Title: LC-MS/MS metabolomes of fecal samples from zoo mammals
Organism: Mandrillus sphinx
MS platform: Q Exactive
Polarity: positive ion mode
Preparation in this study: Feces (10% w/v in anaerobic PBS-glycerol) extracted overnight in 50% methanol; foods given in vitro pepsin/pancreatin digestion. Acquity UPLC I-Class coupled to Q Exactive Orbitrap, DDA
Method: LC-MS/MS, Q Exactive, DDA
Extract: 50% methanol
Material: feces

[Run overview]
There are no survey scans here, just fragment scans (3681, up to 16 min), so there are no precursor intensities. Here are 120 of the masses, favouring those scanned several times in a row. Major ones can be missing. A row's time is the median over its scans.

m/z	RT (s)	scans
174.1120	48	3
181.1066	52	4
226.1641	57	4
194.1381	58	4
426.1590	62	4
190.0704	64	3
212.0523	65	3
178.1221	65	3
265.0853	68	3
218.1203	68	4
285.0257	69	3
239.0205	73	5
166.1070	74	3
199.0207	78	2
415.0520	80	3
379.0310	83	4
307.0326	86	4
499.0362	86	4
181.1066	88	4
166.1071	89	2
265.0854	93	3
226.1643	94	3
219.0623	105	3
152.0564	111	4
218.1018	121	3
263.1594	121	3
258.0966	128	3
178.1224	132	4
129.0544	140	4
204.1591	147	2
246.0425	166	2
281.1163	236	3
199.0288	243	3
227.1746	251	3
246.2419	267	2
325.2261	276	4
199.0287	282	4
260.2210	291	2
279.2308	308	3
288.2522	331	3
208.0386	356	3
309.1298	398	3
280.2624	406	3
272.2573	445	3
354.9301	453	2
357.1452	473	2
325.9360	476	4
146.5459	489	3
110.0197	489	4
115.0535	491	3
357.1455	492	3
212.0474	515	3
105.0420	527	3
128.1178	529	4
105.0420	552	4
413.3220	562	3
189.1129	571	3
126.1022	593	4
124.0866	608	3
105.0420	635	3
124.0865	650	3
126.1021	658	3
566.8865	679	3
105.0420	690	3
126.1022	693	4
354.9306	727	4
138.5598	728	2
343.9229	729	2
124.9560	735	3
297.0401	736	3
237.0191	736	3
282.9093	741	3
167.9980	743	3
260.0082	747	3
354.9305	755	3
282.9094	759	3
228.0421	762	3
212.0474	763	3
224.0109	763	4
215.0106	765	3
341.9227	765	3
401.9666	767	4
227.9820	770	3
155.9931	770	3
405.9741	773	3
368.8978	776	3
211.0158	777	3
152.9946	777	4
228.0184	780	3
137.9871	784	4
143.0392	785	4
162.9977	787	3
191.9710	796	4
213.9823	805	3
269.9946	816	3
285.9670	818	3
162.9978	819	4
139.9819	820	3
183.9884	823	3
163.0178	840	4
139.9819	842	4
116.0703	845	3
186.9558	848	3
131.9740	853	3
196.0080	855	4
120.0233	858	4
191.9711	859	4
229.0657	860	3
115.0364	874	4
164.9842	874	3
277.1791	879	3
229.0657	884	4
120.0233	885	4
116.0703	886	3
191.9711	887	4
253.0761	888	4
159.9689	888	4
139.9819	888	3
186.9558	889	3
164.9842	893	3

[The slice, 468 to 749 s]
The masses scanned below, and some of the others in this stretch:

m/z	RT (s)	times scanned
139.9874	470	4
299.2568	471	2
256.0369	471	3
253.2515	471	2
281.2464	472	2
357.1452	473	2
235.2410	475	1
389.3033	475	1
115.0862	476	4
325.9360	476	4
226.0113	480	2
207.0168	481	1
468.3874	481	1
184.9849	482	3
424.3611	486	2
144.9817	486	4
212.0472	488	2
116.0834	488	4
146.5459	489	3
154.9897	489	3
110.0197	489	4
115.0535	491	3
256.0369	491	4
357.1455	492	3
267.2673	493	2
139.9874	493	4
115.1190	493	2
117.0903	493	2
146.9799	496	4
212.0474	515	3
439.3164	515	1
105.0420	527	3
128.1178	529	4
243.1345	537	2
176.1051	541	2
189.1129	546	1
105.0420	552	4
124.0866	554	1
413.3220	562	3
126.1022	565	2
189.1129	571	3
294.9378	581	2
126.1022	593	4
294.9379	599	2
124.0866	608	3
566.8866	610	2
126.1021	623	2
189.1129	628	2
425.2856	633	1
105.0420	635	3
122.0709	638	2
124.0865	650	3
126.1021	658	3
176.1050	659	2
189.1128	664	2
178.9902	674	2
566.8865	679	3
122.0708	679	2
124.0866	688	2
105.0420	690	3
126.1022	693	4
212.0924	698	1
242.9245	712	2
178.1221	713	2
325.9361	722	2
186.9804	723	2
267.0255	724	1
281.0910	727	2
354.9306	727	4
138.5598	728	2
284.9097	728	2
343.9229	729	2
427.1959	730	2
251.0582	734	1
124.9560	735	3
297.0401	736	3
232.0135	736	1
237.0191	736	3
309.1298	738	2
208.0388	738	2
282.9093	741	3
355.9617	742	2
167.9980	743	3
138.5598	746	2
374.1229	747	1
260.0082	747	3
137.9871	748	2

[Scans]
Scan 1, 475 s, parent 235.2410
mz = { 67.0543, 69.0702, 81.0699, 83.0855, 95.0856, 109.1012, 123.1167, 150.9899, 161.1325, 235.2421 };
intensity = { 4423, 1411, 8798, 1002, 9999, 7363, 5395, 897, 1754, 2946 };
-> Ion formula C17H31+; adduct and structure open.
Possible structures (probability):
heptadeca-8,10-dien-7-ol, CCCCCCC=CC=CC(O)CCCCCC as [M+H-H2O]+ (14%)
heptadeca-9,11-dien-8-ol, CCCCCC=CC=CC(O)CCCCCCC as [M+H-H2O]+ (14%)
heptadeca-7,9-dien-6-ol, CCCCCCCC=CC=CC(O)CCCCC as [M+H-H2O]+ (13%)
3Z,6Z,9Z-Heptadecatriene, CCC=CCC=CCC=CCCCCCCC as [M+H]+ (8%)
not listed (51%)
Fragment ions:
67.0543 C5H7+
69.0702 C5H9+
81.0699 C6H9+
83.0855 C6H11+
95.0856 C7H11+
109.1012 C8H13+
123.1167 C9H15+
235.2421 C17H31+ precursor

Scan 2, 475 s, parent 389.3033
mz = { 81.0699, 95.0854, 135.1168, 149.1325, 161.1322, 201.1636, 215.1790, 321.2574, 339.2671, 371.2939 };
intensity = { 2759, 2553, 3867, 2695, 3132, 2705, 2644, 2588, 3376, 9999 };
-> Ion formula C25H41O3+; adduct and structure open. Class: Steroids and steroid derivatives.
Possible structures for C25H42O4 [M+H-H2O]+ (probability):
Methyl Deoxycholate, COC(=O)CCC(C)C1CCC2C3CCC4CC(O)CCC4(C)C3CC(O)C12C (23%)
COC1CCC2(C)C(CCC3C2CC(O)C2(C)C(C(C)CCC(=O)O)CCC32)C1 (3%)
not listed (74%)
Fragment ions:
81.0699 C6H9+
95.0854 C7H11+
135.1168 C10H15+
149.1325 C11H17+
161.1322 C12H17+
201.1636 C15H21+
215.1790 C16H23+
321.2574 C24H33+
339.2671 C24H35O+
371.2939 C25H39O2+

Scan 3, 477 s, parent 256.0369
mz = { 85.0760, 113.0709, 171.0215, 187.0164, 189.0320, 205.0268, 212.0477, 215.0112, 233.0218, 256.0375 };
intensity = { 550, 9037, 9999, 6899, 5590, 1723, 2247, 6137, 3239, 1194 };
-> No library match. Formula: undetermined. Losses from the precursor: CO2 to 212.0477. Low-mass fragments fit 113.0709 C5H9N2O+.

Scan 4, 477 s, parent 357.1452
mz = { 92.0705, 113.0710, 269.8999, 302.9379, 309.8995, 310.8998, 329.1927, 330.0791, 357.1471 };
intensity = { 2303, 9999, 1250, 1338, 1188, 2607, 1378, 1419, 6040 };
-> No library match. Formula: undetermined. Low-mass fragments fit 113.0710 C5H9N2O+, 92.0705 C3H10NO2+.

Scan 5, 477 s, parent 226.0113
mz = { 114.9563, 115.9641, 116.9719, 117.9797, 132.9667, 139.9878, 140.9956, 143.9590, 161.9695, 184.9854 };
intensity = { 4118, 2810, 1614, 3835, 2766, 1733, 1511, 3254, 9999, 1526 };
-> Likely inorganic or metal-containing ion.

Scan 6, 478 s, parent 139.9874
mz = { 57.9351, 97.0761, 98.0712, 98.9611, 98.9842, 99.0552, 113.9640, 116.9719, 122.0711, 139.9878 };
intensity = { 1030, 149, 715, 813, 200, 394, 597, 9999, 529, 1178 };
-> Likely nickel adduct ion: NiC4H6N2+.

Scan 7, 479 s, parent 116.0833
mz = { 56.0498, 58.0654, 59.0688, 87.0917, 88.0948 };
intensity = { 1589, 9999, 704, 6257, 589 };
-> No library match. Formula: undetermined. Low-mass fragments fit 58.0654 C3H8N+, 56.0498 C3H6N+.

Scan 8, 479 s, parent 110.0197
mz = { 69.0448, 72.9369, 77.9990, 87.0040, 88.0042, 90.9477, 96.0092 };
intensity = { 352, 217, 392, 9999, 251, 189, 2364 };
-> Likely inorganic or metal-containing ion.

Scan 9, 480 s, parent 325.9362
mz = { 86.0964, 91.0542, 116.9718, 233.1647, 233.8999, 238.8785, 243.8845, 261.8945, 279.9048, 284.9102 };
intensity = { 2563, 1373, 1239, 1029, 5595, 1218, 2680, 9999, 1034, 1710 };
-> Likely inorganic or metal-containing ion.

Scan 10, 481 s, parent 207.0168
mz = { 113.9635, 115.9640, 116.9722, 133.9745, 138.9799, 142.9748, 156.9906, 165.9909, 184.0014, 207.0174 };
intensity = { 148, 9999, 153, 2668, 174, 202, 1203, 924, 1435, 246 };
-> Likely inorganic or metal-containing ion.

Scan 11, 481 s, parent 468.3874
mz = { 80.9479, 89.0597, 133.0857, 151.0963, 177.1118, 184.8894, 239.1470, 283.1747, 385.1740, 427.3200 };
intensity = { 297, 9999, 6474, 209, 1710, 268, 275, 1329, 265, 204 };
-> Likely formula C24H50O7 ([M+NH4]+, ion C24H54NO7+). Class: Organooxygen compounds.
Possible structures for C24H50O7 [M+NH4]+ (probability):
Hexaethylene glycol monododecyl ether, CCCCCCCCCCCCOCCOCCOCCOCCOCCOCCO (15%)
CCCCCCCCCCC(C)OCCOCCOCCOCCOCCOCCO (in silico) (5%)
CCCCCCCC(CCCC)OCCOCCOCCOCCOCCOCCO (4%)
not listed (76%)
Fragment ions:
283.1747 C12H27O7+

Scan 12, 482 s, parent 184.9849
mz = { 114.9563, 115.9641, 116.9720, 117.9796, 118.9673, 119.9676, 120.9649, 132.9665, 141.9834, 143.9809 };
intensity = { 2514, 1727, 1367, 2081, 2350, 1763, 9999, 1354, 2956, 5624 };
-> Likely inorganic or metal-containing ion.

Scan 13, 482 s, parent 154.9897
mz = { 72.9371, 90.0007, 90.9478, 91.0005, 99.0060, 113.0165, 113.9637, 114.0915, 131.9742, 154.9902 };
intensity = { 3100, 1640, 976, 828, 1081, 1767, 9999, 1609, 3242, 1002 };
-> Likely iron adduct ion: FeC4H7N2O+.

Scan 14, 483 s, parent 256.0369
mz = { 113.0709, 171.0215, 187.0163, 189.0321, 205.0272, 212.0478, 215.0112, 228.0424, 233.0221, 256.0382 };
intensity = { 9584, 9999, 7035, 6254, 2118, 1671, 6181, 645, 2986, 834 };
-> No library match. Formula: undetermined. Losses from the precursor: CO2 to 212.0478. Low-mass fragments fit 113.0709 C5H9N2O+.

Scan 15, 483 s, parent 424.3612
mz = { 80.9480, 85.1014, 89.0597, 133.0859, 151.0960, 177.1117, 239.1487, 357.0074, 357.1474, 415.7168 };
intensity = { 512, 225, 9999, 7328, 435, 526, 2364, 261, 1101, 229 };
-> Likely Laureth-5, CCCCCCCCCCCCOCCOCCOCCOCCOCCO or a close isomer (C22H46O6, [M+NH4]+). Class: Organooxygen compounds.
Fragment ions:
151.0960 C6H15O4+
239.1487 C10H23O6+

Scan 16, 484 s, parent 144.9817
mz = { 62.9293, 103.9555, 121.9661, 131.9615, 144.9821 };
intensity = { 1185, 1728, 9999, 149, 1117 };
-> Likely inorganic or metal-containing ion.

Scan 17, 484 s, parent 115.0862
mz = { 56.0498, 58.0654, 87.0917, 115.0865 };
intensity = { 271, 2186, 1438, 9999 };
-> Likely formula C5H10N2O ([M+H]+, ion C5H11N2O+).
Possible structures for C5H10N2O [M+H]+ (probability):
1,3-Dimethyl-2-imidazolidinone, CN1CCN(C)C1=O (34%)
1-methylpiperazin-2-one, CN1CCNCC1=O (7%)
not listed (59%)
Fragment ions:
56.0498 C3H6N+
58.0654 C3H8N+
87.0917 C4H11N2+
115.0865 C5H11N2O+ precursor

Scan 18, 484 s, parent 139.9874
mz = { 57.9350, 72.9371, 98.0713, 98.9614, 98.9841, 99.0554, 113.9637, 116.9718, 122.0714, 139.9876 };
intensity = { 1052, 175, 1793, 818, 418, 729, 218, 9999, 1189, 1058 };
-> Likely inorganic or metal-containing ion.

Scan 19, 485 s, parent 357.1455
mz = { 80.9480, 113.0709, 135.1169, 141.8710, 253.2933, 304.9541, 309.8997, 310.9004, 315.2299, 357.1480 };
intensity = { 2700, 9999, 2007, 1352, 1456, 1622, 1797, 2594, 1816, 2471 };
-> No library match. Formula: undetermined. Low-mass fragments fit 135.1169 C10H15+, 113.0709 C5H9N2O+.

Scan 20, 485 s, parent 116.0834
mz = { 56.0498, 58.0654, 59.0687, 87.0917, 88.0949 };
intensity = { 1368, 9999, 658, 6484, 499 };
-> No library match. Formula: undetermined. Low-mass fragments fit 58.0654 C3H8N+, 56.0498 C3H6N+.

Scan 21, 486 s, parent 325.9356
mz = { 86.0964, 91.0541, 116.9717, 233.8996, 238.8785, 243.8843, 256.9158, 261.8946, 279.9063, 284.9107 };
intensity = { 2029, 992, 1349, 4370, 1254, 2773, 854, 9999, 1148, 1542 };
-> Likely inorganic or metal-containing ion.

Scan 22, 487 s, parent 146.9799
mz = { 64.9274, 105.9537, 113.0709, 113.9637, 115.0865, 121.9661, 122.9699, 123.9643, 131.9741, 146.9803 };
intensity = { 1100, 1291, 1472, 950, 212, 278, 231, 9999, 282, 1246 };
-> Likely inorganic or metal-containing ion.

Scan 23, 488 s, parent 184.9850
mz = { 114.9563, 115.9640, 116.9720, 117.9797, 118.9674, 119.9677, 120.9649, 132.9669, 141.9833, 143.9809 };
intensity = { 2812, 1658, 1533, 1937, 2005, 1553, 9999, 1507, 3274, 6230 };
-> Likely inorganic or metal-containing ion.

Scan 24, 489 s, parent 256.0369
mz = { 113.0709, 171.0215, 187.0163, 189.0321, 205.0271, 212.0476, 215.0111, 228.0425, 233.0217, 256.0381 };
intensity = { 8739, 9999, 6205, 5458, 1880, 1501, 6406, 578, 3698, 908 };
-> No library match. Formula: undetermined. Losses from the precursor: CO2 to 212.0476. Low-mass fragments fit 113.0709 C5H9N2O+.

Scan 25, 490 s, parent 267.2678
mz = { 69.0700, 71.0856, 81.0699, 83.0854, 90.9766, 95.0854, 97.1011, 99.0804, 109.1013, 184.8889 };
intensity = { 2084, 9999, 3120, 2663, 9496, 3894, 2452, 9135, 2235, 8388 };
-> Ion formula C18H35O+; adduct and structure open.
Possible structures for C18H34O [M+H]+ (probability):
CCCCCCCCC=CCCC(=O)CCCCC (in silico) (11%)
2-pentyl-3-[(Z)-undec-2-enyl]oxirane, CCCCCCCCC=CCC1OC1CCCCC (3%)
not listed (86%)
Fragment ions:
69.0700 C5H9+
71.0856 C5H11+
81.0699 C6H9+
83.0854 C6H11+
95.0854 C7H11+
97.1011 C7H13+
99.0804 C6H11O+
109.1013 C8H13+

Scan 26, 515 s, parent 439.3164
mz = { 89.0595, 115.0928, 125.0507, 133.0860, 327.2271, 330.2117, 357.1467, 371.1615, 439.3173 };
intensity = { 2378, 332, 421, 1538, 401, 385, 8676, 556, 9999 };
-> Ion formula C27H44NaO3+; adduct and structure open. This ion alone may not settle the call.

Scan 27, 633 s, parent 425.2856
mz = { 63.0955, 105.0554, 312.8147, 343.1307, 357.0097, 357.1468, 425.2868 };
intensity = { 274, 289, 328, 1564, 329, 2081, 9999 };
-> Ion formula probably C22H42NaO6+.

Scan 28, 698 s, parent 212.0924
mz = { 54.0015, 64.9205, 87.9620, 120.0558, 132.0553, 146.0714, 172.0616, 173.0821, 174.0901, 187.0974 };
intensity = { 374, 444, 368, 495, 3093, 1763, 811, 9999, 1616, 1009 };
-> Ion C11H10N5+; neutral C11H9N5, RDBE 10; structure open.
Fragment ions:
120.0558 C6H6N3+
132.0553 C7H6N3+
146.0714 C8H8N3+
172.0616 C8H6N5+
173.0821 C9H9N4+

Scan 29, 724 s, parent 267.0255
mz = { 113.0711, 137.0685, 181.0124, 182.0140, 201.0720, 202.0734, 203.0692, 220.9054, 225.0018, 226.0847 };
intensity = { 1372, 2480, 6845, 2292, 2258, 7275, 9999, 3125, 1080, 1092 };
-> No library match. Formula: undetermined.

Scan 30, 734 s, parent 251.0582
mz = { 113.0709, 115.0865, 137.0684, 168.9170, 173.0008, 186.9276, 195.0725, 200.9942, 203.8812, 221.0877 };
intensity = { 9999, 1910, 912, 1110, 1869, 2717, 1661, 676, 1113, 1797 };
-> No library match. Formula: undetermined. Low-mass fragments fit 113.0709 C5H9N2O+.

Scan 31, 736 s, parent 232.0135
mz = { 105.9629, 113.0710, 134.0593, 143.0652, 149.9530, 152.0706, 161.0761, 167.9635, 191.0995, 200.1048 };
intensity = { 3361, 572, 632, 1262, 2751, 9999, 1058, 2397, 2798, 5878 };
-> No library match. Formula: undetermined.

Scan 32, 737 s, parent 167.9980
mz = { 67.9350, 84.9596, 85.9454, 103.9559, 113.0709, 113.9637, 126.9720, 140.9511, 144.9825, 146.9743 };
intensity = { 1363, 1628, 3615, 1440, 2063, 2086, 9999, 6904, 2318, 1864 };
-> Likely inorganic or metal-containing ion.

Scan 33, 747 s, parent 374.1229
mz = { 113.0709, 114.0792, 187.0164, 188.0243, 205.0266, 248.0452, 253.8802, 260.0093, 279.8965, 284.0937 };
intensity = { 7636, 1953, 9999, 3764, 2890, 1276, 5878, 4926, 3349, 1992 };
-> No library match. Formula: undetermined. Low-mass fragments fit 113.0709 C5H9N2O+.

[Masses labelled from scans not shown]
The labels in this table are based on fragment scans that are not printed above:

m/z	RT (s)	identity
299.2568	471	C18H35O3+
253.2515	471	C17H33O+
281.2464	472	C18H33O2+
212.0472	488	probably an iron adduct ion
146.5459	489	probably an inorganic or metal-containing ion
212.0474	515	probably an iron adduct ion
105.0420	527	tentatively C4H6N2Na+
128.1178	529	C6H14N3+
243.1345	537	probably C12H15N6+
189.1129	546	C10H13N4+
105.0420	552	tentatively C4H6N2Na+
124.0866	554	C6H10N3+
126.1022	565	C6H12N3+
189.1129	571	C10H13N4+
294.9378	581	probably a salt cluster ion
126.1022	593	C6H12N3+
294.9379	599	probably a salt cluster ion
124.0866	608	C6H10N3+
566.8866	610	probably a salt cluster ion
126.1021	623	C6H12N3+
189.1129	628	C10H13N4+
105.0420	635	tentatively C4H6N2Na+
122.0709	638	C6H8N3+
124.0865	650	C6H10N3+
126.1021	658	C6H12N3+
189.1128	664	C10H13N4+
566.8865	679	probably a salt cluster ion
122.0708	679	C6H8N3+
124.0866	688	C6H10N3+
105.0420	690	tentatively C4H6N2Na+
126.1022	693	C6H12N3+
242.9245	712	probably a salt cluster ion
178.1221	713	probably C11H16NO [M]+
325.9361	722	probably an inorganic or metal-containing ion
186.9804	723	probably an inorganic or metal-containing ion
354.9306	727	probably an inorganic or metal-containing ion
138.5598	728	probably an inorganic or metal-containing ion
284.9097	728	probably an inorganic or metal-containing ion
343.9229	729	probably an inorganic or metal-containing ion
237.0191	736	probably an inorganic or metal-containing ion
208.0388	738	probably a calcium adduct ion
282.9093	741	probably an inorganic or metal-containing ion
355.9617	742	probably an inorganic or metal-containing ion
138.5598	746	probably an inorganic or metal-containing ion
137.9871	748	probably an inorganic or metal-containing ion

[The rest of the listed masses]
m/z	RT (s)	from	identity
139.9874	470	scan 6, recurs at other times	probably a nickel adduct ion (perhaps background, or a peak's tail)
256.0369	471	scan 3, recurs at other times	no label (perhaps background, or a peak's tail)
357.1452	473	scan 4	no label
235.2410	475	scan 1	C17H31+
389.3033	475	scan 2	C25H41O3+
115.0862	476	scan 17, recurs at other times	probably C5H10N2O [M+H]+ (perhaps background, or a peak's tail)
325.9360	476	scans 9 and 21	probably an inorganic or metal-containing ion
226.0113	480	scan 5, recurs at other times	probably an inorganic or metal-containing ion (perhaps background, or a peak's tail)
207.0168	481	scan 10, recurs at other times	probably an inorganic or metal-containing ion (perhaps background, or a peak's tail)
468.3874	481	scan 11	probably C24H50O7 [M+NH4]+
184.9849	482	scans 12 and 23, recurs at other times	probably an inorganic or metal-containing ion (perhaps background, or a peak's tail)
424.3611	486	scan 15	likely Laureth-5 or an isomer, C22H46O6 [M+NH4]+, usually a lab contaminant
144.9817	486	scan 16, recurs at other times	probably an inorganic or metal-containing ion (perhaps background, or a peak's tail)
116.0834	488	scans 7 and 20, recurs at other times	no label (perhaps background, or a peak's tail)
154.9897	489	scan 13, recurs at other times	probably an iron adduct ion (perhaps background, or a peak's tail)
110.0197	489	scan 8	probably an inorganic or metal-containing ion
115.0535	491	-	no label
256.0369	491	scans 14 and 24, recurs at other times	no label (perhaps background, or a peak's tail)
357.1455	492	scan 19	no label
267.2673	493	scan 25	C18H35O+
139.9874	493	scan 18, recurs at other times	probably an inorganic or metal-containing ion (perhaps background, or a peak's tail)
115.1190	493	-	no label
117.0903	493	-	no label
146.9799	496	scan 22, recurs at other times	probably an inorganic or metal-containing ion (perhaps background, or a peak's tail)
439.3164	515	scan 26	probably C27H44NaO3+
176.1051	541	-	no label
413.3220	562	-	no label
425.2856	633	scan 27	tentatively C22H42NaO6+
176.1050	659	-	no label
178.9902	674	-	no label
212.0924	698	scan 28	C11H10N5+
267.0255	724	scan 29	no label
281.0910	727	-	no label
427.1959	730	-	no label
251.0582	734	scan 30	no label
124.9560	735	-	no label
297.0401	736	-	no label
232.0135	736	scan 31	no label
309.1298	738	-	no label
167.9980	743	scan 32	probably an inorganic or metal-containing ion
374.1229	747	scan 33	no label
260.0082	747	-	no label